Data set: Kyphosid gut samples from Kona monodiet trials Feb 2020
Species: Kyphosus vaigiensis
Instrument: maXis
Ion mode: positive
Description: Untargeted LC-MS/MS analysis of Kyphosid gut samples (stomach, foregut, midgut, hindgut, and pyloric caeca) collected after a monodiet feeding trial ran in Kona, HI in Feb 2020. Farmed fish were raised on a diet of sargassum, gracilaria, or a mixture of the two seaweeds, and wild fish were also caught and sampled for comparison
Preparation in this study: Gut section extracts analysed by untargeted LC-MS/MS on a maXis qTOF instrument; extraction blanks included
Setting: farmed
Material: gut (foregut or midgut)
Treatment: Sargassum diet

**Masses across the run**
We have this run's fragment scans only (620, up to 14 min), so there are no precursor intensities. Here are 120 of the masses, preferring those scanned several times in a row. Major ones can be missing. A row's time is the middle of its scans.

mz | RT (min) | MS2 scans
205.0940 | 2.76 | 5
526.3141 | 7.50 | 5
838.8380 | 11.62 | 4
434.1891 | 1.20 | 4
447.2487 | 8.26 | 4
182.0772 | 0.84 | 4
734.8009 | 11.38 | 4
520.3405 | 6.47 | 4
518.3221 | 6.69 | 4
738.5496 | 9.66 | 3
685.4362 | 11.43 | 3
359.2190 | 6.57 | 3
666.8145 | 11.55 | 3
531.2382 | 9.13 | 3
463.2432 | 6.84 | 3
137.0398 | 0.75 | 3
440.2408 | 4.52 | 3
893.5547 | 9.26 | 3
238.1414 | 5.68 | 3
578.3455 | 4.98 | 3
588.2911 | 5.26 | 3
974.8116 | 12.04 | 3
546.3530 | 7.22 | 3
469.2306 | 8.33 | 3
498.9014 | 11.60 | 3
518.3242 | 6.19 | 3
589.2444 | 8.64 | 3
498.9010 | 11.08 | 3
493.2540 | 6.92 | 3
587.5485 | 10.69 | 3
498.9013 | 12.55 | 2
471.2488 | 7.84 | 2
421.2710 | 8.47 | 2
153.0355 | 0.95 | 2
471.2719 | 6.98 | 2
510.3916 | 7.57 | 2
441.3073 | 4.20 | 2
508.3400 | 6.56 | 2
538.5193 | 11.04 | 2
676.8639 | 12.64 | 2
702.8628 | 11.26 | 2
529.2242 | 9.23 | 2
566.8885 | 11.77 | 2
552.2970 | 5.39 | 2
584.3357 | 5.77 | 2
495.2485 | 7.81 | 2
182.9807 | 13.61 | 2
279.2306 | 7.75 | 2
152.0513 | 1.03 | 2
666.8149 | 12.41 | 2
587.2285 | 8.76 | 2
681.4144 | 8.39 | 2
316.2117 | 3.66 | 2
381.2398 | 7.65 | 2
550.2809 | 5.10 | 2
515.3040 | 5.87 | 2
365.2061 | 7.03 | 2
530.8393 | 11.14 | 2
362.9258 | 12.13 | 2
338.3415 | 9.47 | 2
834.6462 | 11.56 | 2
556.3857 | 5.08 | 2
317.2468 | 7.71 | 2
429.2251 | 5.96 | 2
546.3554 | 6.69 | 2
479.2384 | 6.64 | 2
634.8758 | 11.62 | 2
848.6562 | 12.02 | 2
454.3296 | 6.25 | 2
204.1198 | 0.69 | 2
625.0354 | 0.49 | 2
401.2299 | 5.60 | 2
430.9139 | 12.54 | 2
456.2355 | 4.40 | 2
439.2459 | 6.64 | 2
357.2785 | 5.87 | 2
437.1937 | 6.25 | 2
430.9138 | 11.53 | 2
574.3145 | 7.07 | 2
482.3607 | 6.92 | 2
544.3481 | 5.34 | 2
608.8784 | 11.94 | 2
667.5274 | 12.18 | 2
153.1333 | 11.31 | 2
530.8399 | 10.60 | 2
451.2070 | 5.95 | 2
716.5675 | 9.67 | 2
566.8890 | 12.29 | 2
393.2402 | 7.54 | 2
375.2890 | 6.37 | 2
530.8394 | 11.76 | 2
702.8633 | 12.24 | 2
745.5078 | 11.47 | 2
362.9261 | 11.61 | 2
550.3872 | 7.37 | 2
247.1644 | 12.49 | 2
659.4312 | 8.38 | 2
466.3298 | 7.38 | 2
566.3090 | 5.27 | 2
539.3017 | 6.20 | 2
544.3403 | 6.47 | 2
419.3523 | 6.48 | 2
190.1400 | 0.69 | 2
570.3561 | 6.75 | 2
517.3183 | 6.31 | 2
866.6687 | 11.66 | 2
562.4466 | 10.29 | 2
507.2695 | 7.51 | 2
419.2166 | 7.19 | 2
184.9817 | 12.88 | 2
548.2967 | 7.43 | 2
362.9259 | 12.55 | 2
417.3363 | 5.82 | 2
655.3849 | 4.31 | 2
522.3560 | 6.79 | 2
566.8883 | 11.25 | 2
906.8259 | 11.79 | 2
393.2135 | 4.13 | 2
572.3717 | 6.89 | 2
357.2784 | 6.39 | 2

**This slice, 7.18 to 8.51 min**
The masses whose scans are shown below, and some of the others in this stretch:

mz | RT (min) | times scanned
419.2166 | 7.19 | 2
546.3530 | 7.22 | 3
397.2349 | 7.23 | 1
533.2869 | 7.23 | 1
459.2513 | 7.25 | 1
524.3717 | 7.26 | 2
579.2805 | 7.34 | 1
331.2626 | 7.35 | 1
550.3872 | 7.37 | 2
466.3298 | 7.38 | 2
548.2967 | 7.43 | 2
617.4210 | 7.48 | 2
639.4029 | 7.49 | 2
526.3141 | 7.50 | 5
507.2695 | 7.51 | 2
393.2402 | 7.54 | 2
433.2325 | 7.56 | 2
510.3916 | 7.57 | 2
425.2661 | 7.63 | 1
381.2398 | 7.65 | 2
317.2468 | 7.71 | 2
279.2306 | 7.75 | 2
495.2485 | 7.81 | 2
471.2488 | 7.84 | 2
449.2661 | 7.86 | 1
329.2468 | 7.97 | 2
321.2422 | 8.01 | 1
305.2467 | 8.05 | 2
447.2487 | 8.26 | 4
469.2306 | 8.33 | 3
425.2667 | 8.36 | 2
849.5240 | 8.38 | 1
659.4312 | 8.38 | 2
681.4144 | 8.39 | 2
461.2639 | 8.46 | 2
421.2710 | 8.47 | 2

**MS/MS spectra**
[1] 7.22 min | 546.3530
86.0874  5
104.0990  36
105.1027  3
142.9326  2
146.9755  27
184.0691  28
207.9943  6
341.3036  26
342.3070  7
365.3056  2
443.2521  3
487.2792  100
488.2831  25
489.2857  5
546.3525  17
A weak lead: LPC 18:0, C26H54NO7P, [M+Na]+. Estimated probability 0.69.
Annotated peaks:
- 546.3525 C26H54NNaO7P+ (precursor)
- 487.2792 C23H45NaO7P+ (C3H9N lost)
- 341.3036 C21H41O3+

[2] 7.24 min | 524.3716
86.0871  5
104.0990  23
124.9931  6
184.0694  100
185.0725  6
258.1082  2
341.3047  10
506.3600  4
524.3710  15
Elutes with scan 1, and the two masses fit one molecule, C26H54NO7P, as [M+Na]+ there and [M+H]+ here. The ion is then C26H55NO7P+.

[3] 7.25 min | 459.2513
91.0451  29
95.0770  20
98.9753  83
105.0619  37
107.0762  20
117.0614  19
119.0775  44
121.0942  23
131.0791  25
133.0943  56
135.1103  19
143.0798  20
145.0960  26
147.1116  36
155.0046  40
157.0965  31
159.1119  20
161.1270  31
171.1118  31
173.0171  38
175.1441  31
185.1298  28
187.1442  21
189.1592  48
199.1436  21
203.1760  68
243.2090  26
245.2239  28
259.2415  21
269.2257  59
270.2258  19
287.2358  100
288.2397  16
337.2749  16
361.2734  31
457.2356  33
A weak lead: LPA 20:4, C23H39O7P, [M+H]+. Much of the strong signal is not assigned to this ion.

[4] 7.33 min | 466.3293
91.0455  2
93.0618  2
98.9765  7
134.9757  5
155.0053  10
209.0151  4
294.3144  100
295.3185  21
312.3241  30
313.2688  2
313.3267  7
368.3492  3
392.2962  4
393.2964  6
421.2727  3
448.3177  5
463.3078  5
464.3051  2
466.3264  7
A weak lead: LPE O-18:1, C23H48NO6P, [M+H]+. This scan alone may not settle the call. Estimated probability 0.66.
Annotated peaks:
- 466.3264 C23H49NO6P+ (precursor)
- 448.3177 C23H47NO5P+ (H2O lost)
- 294.3144 C20H40N+

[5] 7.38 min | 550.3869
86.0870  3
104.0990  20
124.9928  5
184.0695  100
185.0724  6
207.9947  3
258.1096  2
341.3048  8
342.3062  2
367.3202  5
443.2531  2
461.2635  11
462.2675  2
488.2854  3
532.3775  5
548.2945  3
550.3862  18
The ion is C28H57NO7P+. This scan alone may not settle the call.

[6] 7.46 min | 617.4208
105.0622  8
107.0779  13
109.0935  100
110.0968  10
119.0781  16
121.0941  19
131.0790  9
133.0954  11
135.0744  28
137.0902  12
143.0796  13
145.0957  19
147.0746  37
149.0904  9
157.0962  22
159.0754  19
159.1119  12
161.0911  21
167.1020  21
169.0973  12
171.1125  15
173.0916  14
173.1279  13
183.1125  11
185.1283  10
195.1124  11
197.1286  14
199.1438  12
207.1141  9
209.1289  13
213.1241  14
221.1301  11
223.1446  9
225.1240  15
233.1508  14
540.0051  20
Tentative composition C40H57O5+. This scan alone may not settle the call. Much of the strong signal is not assigned to this ion.

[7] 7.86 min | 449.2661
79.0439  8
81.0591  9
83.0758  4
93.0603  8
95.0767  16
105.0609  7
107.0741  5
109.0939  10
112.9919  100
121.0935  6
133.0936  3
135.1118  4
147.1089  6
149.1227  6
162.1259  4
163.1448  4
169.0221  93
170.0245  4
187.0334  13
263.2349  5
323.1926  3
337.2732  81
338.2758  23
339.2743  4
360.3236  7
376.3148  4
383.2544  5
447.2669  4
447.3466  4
Tentative composition C22H42O7P+. Much of the strong signal is not assigned to this ion.

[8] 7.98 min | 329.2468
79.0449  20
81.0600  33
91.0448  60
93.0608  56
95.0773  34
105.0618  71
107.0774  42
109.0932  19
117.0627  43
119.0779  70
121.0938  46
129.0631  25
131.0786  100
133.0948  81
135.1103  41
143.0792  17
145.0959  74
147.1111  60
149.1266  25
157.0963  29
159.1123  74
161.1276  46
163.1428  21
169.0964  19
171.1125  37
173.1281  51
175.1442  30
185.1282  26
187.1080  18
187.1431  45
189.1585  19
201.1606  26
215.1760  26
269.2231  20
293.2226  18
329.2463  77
Tentative composition C22H33O2+. This scan alone may not settle the call. Much of the strong signal is not assigned to this ion.

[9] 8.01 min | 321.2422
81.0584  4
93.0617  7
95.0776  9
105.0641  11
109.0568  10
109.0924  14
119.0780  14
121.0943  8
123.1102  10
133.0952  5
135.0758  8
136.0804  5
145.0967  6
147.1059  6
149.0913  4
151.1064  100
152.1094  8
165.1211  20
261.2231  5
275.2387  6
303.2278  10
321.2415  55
The ion is C20H33O3+. This scan alone may not settle the call. Much of the strong signal is not assigned to this ion.

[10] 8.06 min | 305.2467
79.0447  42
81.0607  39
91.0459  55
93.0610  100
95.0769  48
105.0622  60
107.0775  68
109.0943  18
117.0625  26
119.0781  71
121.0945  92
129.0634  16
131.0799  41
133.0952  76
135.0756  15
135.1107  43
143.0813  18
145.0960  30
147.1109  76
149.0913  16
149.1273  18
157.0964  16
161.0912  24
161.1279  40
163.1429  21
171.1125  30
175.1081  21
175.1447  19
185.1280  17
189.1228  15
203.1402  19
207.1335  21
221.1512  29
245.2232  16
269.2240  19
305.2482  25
Not annotated.

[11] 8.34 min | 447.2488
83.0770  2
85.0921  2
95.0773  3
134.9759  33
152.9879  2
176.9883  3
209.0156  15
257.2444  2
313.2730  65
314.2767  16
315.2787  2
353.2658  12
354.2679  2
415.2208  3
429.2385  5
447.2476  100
Tentatively CCCCCCCCCCCCCCCC(=O)OCC(O)COP(=O)(O)OC or a related isomer (C20H41O7P, [M+Na]+). Estimated probability 0.54. Likely class: Glycerophospholipids.
Annotated peaks:
- 447.2476 C20H41NaO7P+ (precursor)
- 429.2385 C20H39NaO6P+ (H2O lost)
- 415.2208 C19H37NaO6P+ (CH4O lost)
- 353.2658 C19H38NaO4+ (CH3O3P lost)
- 313.2730 C19H37O3+

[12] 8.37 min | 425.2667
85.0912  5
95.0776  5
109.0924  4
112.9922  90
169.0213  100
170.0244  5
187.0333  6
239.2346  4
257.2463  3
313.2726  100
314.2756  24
Tentative composition C20H42O7P+.

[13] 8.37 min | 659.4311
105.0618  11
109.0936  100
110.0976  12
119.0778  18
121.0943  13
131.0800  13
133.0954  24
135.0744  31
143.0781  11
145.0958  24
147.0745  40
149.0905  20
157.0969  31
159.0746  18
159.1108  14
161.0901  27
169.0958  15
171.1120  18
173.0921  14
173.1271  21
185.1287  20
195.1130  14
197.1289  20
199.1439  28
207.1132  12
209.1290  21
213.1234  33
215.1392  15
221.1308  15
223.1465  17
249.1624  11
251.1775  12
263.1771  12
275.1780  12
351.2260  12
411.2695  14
Tentative composition C42H59O6+. This scan alone may not settle the call. Much of the strong signal is not assigned to this ion.

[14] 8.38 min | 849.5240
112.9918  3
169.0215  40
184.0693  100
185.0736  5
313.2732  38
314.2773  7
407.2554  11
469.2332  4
Tentative composition C40H83O14P2+. Another ion of the same compound would help confirm this.

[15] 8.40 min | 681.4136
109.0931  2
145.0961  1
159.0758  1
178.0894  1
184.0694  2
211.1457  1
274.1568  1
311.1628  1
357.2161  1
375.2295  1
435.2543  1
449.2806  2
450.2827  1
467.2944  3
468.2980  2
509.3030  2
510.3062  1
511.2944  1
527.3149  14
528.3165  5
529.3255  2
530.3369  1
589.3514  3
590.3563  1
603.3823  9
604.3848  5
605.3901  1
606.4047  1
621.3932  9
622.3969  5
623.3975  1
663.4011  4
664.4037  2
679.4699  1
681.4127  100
[M+Na]+ of C42H58O6, probably Fucoxanthin, CC(=O)OC1CC(C)(C)C(=C=CC(C)=CC=CC(C)=CC=CC=C(C)C=CC=C(C)C(=O)CC23OC2(C)CC(O)CC3(C)C)C(C)(O)C1. Estimated probability 0.79. Likely class: Prenol lipids.
Annotated peaks:
- 681.4127 C42H58NaO6+ (precursor)
- 663.4011 C42H56NaO5+ (H2O lost)
- 622.3969 C40H55NaO4+•
- 468.2980 C31H41NaO2+•
- 449.2806 C31H38NaO+
- 435.2543 C28H35O4+
- 375.2295 C24H32NaO2+
Ranked candidates for C42H58O6 [M+Na]+:
- Fucoxanthin, CC(=O)OC1CC(C)(C)C(=C=CC(C)=CC=CC(C)=CC=CC=C(C)C=CC=C(C)C(=O)CC23OC2(C)CC(O)CC3(C)C)C(C)(O)C1: 79%
- CC(=O)OC1CC(C)(C)C2(C=CC(C)=CC=CC(C)=CC=CC=C(C)C=CC=C(C)C(=O)CC34OC3(C)CC(O)CC4(C)C)OC2(C)C1: 3%
- not listed: 18%

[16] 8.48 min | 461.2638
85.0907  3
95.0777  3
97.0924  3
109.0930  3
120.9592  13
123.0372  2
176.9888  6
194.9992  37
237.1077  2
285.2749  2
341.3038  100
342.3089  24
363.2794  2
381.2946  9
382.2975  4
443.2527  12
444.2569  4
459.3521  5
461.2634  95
The ion is C21H43NaO7P+.

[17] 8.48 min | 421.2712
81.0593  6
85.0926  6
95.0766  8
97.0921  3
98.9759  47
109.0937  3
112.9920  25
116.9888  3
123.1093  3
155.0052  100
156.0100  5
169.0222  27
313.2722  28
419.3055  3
Tentative composition C21H42O6P+. This scan alone may not settle the call.

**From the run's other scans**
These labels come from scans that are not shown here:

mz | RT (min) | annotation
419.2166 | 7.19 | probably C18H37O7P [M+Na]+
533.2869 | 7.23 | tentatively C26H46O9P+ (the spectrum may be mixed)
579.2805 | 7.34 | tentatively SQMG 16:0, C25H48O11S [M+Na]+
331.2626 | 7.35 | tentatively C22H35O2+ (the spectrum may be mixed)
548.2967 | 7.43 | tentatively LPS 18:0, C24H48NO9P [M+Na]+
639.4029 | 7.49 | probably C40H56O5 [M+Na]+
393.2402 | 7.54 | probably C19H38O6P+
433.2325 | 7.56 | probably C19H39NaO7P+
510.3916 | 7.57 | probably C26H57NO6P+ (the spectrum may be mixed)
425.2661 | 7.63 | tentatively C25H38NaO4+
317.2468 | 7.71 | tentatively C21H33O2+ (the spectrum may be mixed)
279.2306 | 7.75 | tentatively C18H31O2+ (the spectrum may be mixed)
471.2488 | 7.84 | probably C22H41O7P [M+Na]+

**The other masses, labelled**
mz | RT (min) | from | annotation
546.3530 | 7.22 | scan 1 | tentatively LPC 18:0, C26H54NO7P [M+Na]+
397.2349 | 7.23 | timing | probably [M+H]+ of the molecule that gives 419.2166 (C18H37O7P)
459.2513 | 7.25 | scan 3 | tentatively LPA 20:4, C23H39O7P [M+H]+ (the spectrum may be mixed)
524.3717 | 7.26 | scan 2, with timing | probably [M+H]+ of the molecule that gives 546.3530 (tentatively LPC 18:0)
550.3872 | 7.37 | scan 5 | probably C28H57NO7P+
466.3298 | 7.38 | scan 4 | tentatively LPE O-18:1, C23H48NO6P [M+H]+
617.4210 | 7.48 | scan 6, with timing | probably [M+H]+ of the molecule that gives 639.4029 (C40H56O5)
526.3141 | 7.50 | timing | probably [M+H]+ of the molecule that gives 548.2967 (tentatively LPS 18:0)
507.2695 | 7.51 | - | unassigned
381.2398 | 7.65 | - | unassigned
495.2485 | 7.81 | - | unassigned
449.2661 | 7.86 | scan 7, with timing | probably [M+H]+ of the molecule that gives 471.2488 (C22H41O7P)
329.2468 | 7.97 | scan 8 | tentatively C22H33O2+ (the spectrum may be mixed)
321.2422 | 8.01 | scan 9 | probably C20H33O3+ (the spectrum may be mixed)
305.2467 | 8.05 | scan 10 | unassigned
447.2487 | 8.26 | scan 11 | tentatively CCCCCCCCCCCCCCCC(=O)OCC(O)COP(=O)(O)OC or an isomer, C20H41O7P [M+Na]+
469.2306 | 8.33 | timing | probably [M+2Na-H]+ of the molecule that gives 447.2487 (tentatively CCCCCCCCCCCCCCCC(=O)OCC(O)COP(=O)(O)OC or an isomer)
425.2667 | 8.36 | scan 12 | tentatively C20H42O7P+
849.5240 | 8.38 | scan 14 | tentatively C40H83O14P2+
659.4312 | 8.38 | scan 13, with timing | probably [M+H]+ of the molecule that gives 681.4144 (likely Fucoxanthin)
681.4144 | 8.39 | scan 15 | likely Fucoxanthin, C42H58O6 [M+Na]+
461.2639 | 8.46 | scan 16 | probably C21H43NaO7P+
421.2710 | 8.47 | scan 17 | tentatively C21H42O6P+

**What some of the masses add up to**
- At 7.19 min, 2 masses probably come from one molecule, C18H37O7P: 419.2166 [M+Na]+ and 397.2349 [M+H]+.
- At 7.22 min, 2 masses probably come from one molecule, tentatively LPC 18:0 (C26H54NO7P): 546.3530 [M+Na]+ and 524.3717 [M+H]+.
- At 7.43 min, 2 masses probably come from one molecule, tentatively LPS 18:0 (C24H48NO9P): 548.2967 [M+Na]+ and 526.3141 [M+H]+.
- At 7.49 min, 2 masses probably come from one molecule, C40H56O5: 639.4029 [M+Na]+ and 617.4210 [M+H]+.
- At 7.84 min, 2 masses probably come from one molecule, C22H41O7P: 471.2488 [M+Na]+ and 449.2661 [M+H]+.
- At 8.26 min, 2 masses probably come from one molecule, tentatively CCCCCCCCCCCCCCCC(=O)OCC(O)COP(=O)(O)OC or an isomer (C20H41O7P): 447.2487 [M+Na]+ and 469.2306 [M+2Na-H]+.
- At 8.39 min, 2 masses probably come from one molecule, likely Fucoxanthin (C42H58O6): 681.4144 [M+Na]+ and 659.4312 [M+H]+.